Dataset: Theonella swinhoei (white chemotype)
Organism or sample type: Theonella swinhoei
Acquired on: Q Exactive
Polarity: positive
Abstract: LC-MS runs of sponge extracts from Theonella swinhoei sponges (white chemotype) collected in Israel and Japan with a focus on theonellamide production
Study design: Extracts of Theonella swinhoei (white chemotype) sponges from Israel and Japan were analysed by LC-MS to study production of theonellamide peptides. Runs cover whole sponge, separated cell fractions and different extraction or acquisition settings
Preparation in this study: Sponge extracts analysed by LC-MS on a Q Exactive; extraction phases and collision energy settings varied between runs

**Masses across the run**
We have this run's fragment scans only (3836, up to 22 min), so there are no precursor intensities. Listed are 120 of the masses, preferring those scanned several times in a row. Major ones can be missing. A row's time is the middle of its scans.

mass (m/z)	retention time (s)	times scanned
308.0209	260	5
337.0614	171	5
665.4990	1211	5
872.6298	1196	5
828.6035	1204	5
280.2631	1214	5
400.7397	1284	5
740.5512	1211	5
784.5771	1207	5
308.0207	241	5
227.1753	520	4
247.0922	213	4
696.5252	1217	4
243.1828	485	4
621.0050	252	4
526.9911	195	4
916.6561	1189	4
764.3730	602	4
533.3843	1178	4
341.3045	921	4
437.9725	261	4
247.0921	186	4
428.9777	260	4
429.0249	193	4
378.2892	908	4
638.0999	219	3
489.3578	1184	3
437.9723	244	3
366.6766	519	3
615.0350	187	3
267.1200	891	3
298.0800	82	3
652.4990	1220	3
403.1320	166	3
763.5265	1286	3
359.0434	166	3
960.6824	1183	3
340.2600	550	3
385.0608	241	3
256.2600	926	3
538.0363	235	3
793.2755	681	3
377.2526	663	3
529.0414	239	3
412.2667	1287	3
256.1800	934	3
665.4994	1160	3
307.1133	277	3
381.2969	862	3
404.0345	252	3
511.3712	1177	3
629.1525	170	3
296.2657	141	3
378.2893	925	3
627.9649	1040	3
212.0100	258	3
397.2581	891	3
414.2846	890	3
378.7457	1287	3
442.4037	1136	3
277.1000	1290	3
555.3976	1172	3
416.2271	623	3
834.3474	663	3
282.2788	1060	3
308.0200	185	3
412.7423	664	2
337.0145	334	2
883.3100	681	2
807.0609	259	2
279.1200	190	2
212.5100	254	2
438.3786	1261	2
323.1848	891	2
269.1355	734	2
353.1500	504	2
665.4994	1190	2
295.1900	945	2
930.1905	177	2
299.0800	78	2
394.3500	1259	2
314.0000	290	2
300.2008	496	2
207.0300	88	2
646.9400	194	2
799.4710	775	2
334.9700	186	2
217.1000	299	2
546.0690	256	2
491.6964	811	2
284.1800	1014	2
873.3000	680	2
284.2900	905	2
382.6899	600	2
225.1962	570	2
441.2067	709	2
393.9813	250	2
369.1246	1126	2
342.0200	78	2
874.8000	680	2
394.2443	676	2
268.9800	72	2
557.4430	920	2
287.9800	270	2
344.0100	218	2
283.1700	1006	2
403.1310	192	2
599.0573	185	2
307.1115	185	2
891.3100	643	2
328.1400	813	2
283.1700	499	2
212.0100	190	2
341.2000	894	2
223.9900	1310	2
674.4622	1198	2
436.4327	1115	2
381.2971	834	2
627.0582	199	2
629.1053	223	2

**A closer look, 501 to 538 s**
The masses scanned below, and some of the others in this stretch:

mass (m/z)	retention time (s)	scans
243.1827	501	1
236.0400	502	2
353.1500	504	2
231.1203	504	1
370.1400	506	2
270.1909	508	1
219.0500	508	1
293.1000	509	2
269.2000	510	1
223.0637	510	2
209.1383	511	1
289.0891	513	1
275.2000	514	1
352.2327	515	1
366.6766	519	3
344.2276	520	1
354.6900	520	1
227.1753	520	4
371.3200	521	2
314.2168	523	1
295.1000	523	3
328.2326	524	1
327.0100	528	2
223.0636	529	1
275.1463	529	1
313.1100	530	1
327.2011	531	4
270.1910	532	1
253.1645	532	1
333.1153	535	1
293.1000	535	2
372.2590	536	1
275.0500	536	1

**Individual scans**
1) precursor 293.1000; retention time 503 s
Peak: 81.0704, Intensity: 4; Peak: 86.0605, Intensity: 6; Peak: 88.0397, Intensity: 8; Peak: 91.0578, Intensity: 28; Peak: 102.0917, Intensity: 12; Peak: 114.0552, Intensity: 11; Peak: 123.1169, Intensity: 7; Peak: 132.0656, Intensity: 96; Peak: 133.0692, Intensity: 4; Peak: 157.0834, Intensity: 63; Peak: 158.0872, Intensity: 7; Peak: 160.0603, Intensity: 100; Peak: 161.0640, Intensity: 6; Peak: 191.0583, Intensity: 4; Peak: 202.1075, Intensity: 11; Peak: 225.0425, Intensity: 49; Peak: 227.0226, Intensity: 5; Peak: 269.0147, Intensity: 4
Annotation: Low-mass fragments fit 132.0656 C5H10NO3+, 123.1169 C9H15+, 114.0552 C5H8NO2+, 102.0917 C5H12NO+, 88.0397 C3H6NO2+, 86.0605 C4H8NO+.

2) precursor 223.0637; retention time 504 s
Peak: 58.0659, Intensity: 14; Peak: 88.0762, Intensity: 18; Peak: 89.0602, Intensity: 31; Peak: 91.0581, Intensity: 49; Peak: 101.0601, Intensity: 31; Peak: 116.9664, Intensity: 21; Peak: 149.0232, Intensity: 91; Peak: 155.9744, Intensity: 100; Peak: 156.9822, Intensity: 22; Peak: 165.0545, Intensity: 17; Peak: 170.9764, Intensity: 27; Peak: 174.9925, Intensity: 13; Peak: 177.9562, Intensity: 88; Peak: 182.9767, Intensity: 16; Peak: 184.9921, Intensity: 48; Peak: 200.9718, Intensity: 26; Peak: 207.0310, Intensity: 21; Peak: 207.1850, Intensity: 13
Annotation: Low-mass fragments fit 101.0601 C5H9O2+, 89.0602 C4H9O2+, 58.0659 C3H8N+.

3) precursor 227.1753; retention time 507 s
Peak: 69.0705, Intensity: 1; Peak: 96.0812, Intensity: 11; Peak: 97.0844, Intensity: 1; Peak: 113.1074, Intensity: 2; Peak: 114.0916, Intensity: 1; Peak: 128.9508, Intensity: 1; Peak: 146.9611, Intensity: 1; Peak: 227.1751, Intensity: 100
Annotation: The ion is C12H23N2O2+.
Assigned peaks:
  69.0705 C5H9+
  96.0812 C6H10N+
  113.1074 C6H13N2+
  114.0916 C6H12NO+
  227.1751 C12H23N2O2+ (precursor)

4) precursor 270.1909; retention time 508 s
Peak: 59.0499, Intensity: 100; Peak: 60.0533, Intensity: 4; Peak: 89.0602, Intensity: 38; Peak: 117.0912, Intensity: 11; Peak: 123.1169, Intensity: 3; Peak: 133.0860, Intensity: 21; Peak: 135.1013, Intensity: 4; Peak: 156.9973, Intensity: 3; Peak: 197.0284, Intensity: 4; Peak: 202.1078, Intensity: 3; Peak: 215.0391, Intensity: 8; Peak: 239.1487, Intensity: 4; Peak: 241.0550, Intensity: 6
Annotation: The ion is C11H28NO6+. Likely class: Organooxygen compounds.
Assigned peaks:
  59.0499 C3H7O+
  89.0602 C4H9O2+
  117.0912 C6H13O2+
  133.0860 C6H13O3+
Structure candidates for C11H24O6 [M+NH4]+, most likely first:
  2,5,8,11,14-Pentaoxahexadecan-16-ol, COCCOCCOCCOCCOCCO: 38%
  COCCOCCOCOCCOCCOC: 11%
  not listed: 51%

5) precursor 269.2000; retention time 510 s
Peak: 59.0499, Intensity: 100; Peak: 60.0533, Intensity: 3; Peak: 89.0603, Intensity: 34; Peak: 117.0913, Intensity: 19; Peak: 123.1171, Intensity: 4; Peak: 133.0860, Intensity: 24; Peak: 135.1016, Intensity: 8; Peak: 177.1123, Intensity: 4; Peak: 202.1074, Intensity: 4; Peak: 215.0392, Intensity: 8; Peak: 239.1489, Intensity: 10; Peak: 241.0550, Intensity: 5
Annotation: No annotation.

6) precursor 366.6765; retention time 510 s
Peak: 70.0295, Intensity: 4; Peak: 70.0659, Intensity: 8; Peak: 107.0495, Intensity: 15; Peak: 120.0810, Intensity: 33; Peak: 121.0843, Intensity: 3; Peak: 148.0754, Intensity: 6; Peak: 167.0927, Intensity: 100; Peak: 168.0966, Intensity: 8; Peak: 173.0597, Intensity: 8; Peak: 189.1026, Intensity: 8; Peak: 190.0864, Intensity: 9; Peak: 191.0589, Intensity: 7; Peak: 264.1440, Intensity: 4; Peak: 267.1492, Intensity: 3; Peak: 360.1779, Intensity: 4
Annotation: Low-mass fragments fit 120.0810 C8H10N+, 107.0495 C7H7O+, 70.0659 C4H8N+.

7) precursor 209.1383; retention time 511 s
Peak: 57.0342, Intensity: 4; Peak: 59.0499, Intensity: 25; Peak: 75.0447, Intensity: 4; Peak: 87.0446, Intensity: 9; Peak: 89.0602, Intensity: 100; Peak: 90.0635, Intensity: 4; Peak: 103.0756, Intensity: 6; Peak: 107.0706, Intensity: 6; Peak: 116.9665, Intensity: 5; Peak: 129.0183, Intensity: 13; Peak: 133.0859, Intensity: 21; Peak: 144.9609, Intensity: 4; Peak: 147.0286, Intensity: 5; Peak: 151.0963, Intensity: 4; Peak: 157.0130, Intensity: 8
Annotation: Ion C9H21O5+, likely [M+H]+ of C9H20O5; structure open. Likely class: Organooxygen compounds.
Assigned peaks:
  59.0499 C3H7O+
  87.0446 C4H7O2+
  89.0602 C4H9O2+
  103.0756 C5H11O2+
  107.0706 C4H11O3+
  133.0859 C6H13O3+
  151.0963 C6H15O4+
Structure candidates for C9H20O5 [M+H]+, most likely first:
  2-[2-[2-(2-hydroxyethoxy)ethoxy]ethoxy]propan-1-ol, CC(CO)OCCOCCOCCO (in silico): 16%
  COCCOCCOCCOCCO: 6%
  not listed: 78%

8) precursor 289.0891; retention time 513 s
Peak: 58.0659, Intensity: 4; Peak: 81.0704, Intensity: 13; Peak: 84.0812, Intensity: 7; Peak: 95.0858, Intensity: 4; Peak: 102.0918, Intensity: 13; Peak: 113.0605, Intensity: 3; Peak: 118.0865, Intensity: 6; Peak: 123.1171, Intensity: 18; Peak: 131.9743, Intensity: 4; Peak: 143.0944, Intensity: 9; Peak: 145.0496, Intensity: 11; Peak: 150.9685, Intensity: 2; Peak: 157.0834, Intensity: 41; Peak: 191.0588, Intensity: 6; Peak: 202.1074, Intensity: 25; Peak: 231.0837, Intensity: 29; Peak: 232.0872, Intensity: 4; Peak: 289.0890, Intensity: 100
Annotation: Low-mass fragments fit 118.0865 C5H12NO2+, 113.0605 C6H9O2+, 95.0858 C7H11+, 84.0812 C5H10N+, 81.0704 C6H9+.

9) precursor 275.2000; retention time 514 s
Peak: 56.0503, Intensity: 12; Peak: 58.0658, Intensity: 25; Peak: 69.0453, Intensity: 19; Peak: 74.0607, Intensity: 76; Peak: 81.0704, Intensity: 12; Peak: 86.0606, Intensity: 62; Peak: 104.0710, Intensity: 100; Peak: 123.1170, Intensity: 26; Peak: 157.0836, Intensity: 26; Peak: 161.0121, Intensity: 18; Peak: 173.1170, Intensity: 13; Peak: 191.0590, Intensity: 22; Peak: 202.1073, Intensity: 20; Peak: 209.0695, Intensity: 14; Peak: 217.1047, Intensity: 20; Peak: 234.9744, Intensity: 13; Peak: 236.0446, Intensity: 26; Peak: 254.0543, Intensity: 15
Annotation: Low-mass fragments fit 123.1170 C9H15+, 81.0704 C6H9+, 74.0607 C3H8NO+, 69.0453 C3H5N2+, 58.0658 C3H8N+.

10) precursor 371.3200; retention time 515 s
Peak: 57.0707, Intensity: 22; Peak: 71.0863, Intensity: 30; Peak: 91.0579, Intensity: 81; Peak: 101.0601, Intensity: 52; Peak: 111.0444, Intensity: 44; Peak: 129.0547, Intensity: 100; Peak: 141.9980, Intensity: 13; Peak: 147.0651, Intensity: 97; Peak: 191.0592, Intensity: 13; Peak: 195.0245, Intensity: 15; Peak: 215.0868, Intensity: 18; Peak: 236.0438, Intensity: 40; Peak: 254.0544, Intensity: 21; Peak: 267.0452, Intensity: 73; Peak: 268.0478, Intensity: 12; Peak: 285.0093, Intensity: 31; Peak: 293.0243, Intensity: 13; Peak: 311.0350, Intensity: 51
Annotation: Low-mass fragments fit 129.0547 C6H9O3+, 111.0444 C6H7O2+, 101.0601 C5H9O2+, 71.0863 C5H11+.

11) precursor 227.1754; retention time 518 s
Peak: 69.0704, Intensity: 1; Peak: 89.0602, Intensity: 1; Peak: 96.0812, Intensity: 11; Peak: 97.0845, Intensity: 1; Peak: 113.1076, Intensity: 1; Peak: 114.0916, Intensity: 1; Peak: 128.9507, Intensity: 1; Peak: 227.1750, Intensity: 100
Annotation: The ion is C12H23N2O2+.
Assigned peaks:
  69.0704 C5H9+
  96.0812 C6H10N+
  113.1076 C6H13N2+
  114.0916 C6H12NO+
  227.1750 C12H23N2O2+ (precursor)

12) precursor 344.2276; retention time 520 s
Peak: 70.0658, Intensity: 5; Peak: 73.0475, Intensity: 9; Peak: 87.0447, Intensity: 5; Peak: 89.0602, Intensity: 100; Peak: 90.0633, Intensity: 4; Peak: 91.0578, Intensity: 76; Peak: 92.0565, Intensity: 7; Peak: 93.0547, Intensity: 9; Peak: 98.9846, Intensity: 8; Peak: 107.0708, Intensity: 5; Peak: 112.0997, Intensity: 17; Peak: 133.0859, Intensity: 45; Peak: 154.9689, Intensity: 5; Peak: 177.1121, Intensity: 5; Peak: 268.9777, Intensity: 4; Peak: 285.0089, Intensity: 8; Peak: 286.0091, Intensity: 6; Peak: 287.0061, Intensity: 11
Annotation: Tentatively heptaethylene glycol, OCCOCCOCCOCCOCCOCCOCCO (C14H30O8, [M+NH4]+).
Assigned peaks:
  87.0447 C4H7O2+
  89.0602 C4H9O2+
  93.0547 C3H9O3+
  107.0708 C4H11O3+
  133.0859 C6H13O3+
  177.1121 C8H17O4+
Structure candidates for C14H30O8 [M+NH4]+, most likely first:
  heptaethylene glycol, OCCOCCOCCOCCOCCOCCOCCO: 56%
  not listed: 44%

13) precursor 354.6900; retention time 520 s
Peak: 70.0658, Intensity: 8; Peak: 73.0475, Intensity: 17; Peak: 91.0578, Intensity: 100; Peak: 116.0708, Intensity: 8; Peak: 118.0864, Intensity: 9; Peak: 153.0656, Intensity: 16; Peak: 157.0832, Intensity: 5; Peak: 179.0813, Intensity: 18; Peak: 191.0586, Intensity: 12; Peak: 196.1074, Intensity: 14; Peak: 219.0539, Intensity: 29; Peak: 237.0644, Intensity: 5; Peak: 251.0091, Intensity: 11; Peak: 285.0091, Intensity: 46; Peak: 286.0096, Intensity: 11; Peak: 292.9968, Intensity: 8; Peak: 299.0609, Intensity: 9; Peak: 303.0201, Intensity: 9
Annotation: Low-mass fragments fit 118.0864 C5H12NO2+, 116.0708 C5H10NO2+, 70.0658 C4H8N+.

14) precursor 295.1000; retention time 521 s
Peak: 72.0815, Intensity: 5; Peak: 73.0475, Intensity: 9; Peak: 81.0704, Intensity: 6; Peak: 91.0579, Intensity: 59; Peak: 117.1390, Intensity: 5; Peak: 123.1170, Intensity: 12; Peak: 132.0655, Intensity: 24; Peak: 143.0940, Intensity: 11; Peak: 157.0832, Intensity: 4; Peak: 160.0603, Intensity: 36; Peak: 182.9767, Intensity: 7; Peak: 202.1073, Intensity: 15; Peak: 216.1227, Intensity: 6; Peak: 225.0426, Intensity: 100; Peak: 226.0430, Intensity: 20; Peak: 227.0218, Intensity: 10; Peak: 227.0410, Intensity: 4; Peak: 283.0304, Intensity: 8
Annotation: Low-mass fragments fit 132.0655 C5H10NO3+, 123.1170 C9H15+, 81.0704 C6H9+.

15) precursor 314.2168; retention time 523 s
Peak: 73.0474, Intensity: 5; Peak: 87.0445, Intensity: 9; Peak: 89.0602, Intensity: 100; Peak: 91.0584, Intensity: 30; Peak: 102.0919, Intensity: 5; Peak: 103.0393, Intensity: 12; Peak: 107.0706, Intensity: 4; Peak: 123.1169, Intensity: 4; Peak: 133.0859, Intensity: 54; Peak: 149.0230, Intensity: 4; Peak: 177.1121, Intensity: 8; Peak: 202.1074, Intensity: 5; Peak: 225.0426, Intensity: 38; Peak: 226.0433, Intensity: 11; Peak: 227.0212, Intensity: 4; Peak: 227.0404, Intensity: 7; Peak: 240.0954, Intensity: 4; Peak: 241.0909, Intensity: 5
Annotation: Ion C13H32NO7+, likely [M+NH4]+ of C13H28O7; structure open.
Assigned peaks:
  87.0445 C4H7O2+
  89.0602 C4H9O2+
  103.0393 C4H7O3+
  123.1169 C9H15+
  133.0859 C6H13O3+
Structure candidates for C13H28O7 [M+NH4]+, most likely first:
  hexaethylene glycol monomethyl ether, COCCOCCOCCOCCOCCOCCO: 35%
  not listed: 65%

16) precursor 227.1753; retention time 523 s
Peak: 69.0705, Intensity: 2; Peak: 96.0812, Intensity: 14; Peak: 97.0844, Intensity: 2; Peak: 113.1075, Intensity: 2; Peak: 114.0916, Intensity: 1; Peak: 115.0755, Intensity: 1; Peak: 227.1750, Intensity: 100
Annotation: The ion is C12H23N2O2+.
Assigned peaks:
  69.0705 C5H9+
  96.0812 C6H10N+
  113.1075 C6H13N2+
  114.0916 C6H12NO+
  227.1750 C12H23N2O2+ (precursor)

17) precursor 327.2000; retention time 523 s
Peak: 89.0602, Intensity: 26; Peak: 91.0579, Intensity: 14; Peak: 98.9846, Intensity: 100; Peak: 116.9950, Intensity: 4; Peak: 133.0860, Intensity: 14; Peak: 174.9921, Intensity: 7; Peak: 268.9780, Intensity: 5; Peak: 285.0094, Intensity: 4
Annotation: Low-mass fragments fit 133.0860 C6H13O3+, 89.0602 C4H9O2+. Tentative formulas, best first: C13H28N4NaO4+, score 0.09.

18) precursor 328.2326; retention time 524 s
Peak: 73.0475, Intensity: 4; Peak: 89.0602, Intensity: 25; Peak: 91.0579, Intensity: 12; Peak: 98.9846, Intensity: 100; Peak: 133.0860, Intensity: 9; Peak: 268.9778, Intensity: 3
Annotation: Tentative composition C14H34NO7+. This spectrum alone may not be enough to confirm it. Much of the strong signal is not assigned to this ion.

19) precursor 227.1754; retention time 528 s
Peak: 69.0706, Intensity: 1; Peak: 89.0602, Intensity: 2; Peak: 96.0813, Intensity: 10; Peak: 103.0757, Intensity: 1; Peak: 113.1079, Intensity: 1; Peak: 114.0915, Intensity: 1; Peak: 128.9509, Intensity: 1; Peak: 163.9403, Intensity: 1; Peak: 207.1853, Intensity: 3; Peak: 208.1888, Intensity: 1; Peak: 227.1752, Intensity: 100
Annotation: The ion is C12H23N2O2+.
Assigned peaks:
  69.0706 C5H9+
  96.0813 C6H10N+
  103.0757 C5H11O2+
  113.1079 C6H13N2+
  114.0915 C6H12NO+
  227.1752 C12H23N2O2+ (precursor)

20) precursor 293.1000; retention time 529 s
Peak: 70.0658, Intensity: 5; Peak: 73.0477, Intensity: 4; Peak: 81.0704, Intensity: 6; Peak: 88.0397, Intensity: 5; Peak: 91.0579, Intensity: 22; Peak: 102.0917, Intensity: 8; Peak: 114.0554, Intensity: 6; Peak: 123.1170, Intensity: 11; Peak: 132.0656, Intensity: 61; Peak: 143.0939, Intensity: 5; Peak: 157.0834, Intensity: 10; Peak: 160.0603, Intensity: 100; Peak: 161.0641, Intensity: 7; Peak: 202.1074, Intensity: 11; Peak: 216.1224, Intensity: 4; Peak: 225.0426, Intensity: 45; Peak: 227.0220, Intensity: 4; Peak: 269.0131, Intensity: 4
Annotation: Low-mass fragments fit 132.0656 C5H10NO3+, 123.1170 C9H15+, 114.0554 C5H8NO2+, 102.0917 C5H12NO+, 81.0704 C6H9+, 70.0658 C4H8N+.

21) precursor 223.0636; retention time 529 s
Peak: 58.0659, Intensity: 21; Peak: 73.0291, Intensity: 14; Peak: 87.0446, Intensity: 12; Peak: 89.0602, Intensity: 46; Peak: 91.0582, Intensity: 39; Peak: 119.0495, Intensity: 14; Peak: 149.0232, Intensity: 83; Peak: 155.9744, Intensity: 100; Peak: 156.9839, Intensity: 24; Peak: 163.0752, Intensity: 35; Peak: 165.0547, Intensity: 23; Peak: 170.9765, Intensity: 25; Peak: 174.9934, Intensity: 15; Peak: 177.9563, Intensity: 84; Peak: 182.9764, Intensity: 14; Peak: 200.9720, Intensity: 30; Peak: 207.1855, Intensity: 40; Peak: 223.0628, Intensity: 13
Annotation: Low-mass fragments fit 89.0602 C4H9O2+, 87.0446 C4H7O2+, 73.0291 C3H5O2+, 58.0659 C3H8N+.

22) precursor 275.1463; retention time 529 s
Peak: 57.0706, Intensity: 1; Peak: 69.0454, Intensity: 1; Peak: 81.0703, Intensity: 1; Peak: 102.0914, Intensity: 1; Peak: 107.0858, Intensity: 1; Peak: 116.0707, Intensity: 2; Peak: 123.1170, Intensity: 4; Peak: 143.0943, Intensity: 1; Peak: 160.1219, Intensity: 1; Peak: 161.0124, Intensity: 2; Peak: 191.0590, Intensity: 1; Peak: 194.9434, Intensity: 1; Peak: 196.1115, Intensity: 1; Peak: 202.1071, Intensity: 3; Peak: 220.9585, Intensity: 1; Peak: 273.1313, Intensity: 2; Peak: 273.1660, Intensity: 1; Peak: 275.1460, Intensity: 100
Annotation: The ion is C11H24NaO6+. Another ion of the same compound would help confirm this.

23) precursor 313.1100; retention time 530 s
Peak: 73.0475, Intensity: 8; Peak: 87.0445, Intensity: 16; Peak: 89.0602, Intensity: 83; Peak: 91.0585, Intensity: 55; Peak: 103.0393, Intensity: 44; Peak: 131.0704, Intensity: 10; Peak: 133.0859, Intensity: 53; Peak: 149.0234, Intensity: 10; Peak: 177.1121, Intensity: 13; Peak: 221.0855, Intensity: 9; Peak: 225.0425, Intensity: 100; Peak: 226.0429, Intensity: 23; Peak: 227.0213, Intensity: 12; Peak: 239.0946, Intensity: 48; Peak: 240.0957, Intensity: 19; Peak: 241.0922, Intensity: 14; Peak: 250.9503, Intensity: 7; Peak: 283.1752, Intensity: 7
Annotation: Low-mass fragments fit 149.0234 C8H5O3+, 131.0704 C6H11O3+, 103.0393 C4H7O3+, 89.0602 C4H9O2+, 87.0445 C4H7O2+.

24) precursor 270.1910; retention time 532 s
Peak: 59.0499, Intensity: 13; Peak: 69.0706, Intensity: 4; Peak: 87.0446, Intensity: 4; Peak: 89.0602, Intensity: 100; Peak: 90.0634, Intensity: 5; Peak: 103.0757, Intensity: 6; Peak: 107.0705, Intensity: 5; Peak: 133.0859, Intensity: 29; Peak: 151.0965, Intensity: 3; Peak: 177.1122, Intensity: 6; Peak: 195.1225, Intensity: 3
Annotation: [M+NH4]+ of C11H24O6; a weak lead is 2,5,8,11,14-Pentaoxahexadecan-16-ol, COCCOCCOCCOCCOCCO or something close to it. Likely class: Organooxygen compounds.
Assigned peaks:
  59.0499 C3H7O+
  69.0706 C5H9+
  87.0446 C4H7O2+
  89.0602 C4H9O2+
  103.0757 C5H11O2+
  107.0705 C4H11O3+
  133.0859 C6H13O3+
  177.1122 C8H17O4+
Structure candidates for C11H24O6 [M+NH4]+, most likely first:
  2,5,8,11,14-Pentaoxahexadecan-16-ol, COCCOCCOCCOCCOCCO: 30%
  not listed: 70%

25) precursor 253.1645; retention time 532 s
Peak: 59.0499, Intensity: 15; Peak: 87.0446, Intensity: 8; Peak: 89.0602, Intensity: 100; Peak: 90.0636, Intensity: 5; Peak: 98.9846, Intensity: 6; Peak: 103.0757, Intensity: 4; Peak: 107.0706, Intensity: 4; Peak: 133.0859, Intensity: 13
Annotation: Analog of Tetraethyleneglycol monobutyl ether (CCCCOCCOCCOCCOCCO); mass difference +1.9793, +O -CH2. Likely C11H24O6, observed as [M+H]+. The link is tentative.
Assigned peaks:
  59.0499 C3H7O+
  87.0446 C4H7O2+
  89.0602 C4H9O2+
  103.0757 C5H11O2+
  107.0706 C4H11O3+
  133.0859 C6H13O3+

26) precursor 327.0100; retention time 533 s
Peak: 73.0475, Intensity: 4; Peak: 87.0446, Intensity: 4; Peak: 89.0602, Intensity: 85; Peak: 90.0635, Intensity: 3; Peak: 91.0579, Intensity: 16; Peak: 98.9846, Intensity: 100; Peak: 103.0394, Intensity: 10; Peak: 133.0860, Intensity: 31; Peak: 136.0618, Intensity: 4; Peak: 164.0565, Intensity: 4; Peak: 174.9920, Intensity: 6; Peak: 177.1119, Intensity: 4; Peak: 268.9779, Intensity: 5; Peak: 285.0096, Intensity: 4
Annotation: Low-mass fragments fit 103.0394 C4H7O3+, 89.0602 C4H9O2+.

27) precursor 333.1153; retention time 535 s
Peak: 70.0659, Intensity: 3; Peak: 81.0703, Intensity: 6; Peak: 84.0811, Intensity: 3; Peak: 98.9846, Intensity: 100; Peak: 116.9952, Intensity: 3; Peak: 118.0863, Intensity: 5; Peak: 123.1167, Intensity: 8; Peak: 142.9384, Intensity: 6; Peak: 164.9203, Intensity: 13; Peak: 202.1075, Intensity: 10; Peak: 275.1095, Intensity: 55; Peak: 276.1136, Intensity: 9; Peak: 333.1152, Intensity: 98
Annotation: Low-mass fragments fit 118.0863 C5H12NO2+, 81.0703 C6H9+.

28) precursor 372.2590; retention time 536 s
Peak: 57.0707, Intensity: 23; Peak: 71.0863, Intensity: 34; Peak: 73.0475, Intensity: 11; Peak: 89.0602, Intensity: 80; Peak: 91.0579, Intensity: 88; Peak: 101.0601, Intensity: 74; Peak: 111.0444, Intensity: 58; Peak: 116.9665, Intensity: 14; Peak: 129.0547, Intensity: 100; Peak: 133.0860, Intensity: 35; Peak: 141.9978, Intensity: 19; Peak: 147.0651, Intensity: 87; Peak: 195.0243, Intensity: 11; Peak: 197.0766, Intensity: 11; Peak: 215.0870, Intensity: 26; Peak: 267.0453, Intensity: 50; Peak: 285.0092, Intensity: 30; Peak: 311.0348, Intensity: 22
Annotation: Tentative composition C16H38NO8+. This spectrum alone may not be enough to confirm it.
Assigned peaks:
  57.0707 C4H9+
  71.0863 C5H11+
  89.0602 C4H9O2+
  101.0601 C5H9O2+
  111.0444 C6H7O2+
  129.0547 C6H9O3+
  133.0860 C6H13O3+
  147.0651 C6H11O4+
Structure candidates for C16H34O8 [M+NH4]+, most likely first:
  CCOCCOCCOCCOCCOCCOCCOCCO: 45%
  not listed: 55%

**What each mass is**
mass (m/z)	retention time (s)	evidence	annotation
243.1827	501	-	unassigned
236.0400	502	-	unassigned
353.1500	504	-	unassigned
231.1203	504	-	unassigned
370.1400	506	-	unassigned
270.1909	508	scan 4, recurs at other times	C11H28NO6+ (perhaps background, or a peak's tail)
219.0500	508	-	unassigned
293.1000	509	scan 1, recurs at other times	unassigned (perhaps background, or a peak's tail)
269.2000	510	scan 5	unassigned
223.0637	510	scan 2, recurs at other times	unassigned (perhaps background, or a peak's tail)
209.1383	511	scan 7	probably C9H20O5 [M+H]+
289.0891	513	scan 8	unassigned
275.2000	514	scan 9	unassigned
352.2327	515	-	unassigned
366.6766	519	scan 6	unassigned
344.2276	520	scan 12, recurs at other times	tentatively heptaethylene glycol, C14H30O8 [M+NH4]+, usually a lab contaminant (perhaps background, or a peak's tail)
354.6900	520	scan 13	unassigned
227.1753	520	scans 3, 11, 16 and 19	C12H23N2O2+
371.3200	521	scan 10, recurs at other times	unassigned (perhaps background, or a peak's tail)
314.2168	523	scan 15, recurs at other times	probably C13H28O7 [M+NH4]+ (perhaps background, or a peak's tail)
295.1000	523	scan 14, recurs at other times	unassigned (perhaps background, or a peak's tail)
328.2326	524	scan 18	tentatively C14H34NO7+ (the spectrum may be mixed)
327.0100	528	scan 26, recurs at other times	unassigned (perhaps background, or a peak's tail)
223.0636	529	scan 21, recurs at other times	unassigned (perhaps background, or a peak's tail)
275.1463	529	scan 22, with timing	probably [M+Na]+ of the molecule that gives 253.1645 (C11H24O6)
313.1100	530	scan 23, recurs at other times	unassigned (perhaps background, or a peak's tail)
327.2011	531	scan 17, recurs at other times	unassigned (perhaps background, or a peak's tail)
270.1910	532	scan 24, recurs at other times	tentatively 2,5,8,11,14-Pentaoxahexadecan-16-ol or an isomer, C11H24O6 [M+NH4]+, usually a lab contaminant (perhaps background, or a peak's tail)
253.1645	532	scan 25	probably C11H24O6 [M+H]+
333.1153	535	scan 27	unassigned
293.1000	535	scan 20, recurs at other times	unassigned (perhaps background, or a peak's tail)
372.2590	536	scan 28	tentatively C16H38NO8+
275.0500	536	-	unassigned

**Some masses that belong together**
- At 532 s, 2 masses probably come from one molecule, C11H24O6: 253.1645 [M+H]+ and 275.1463 [M+Na]+.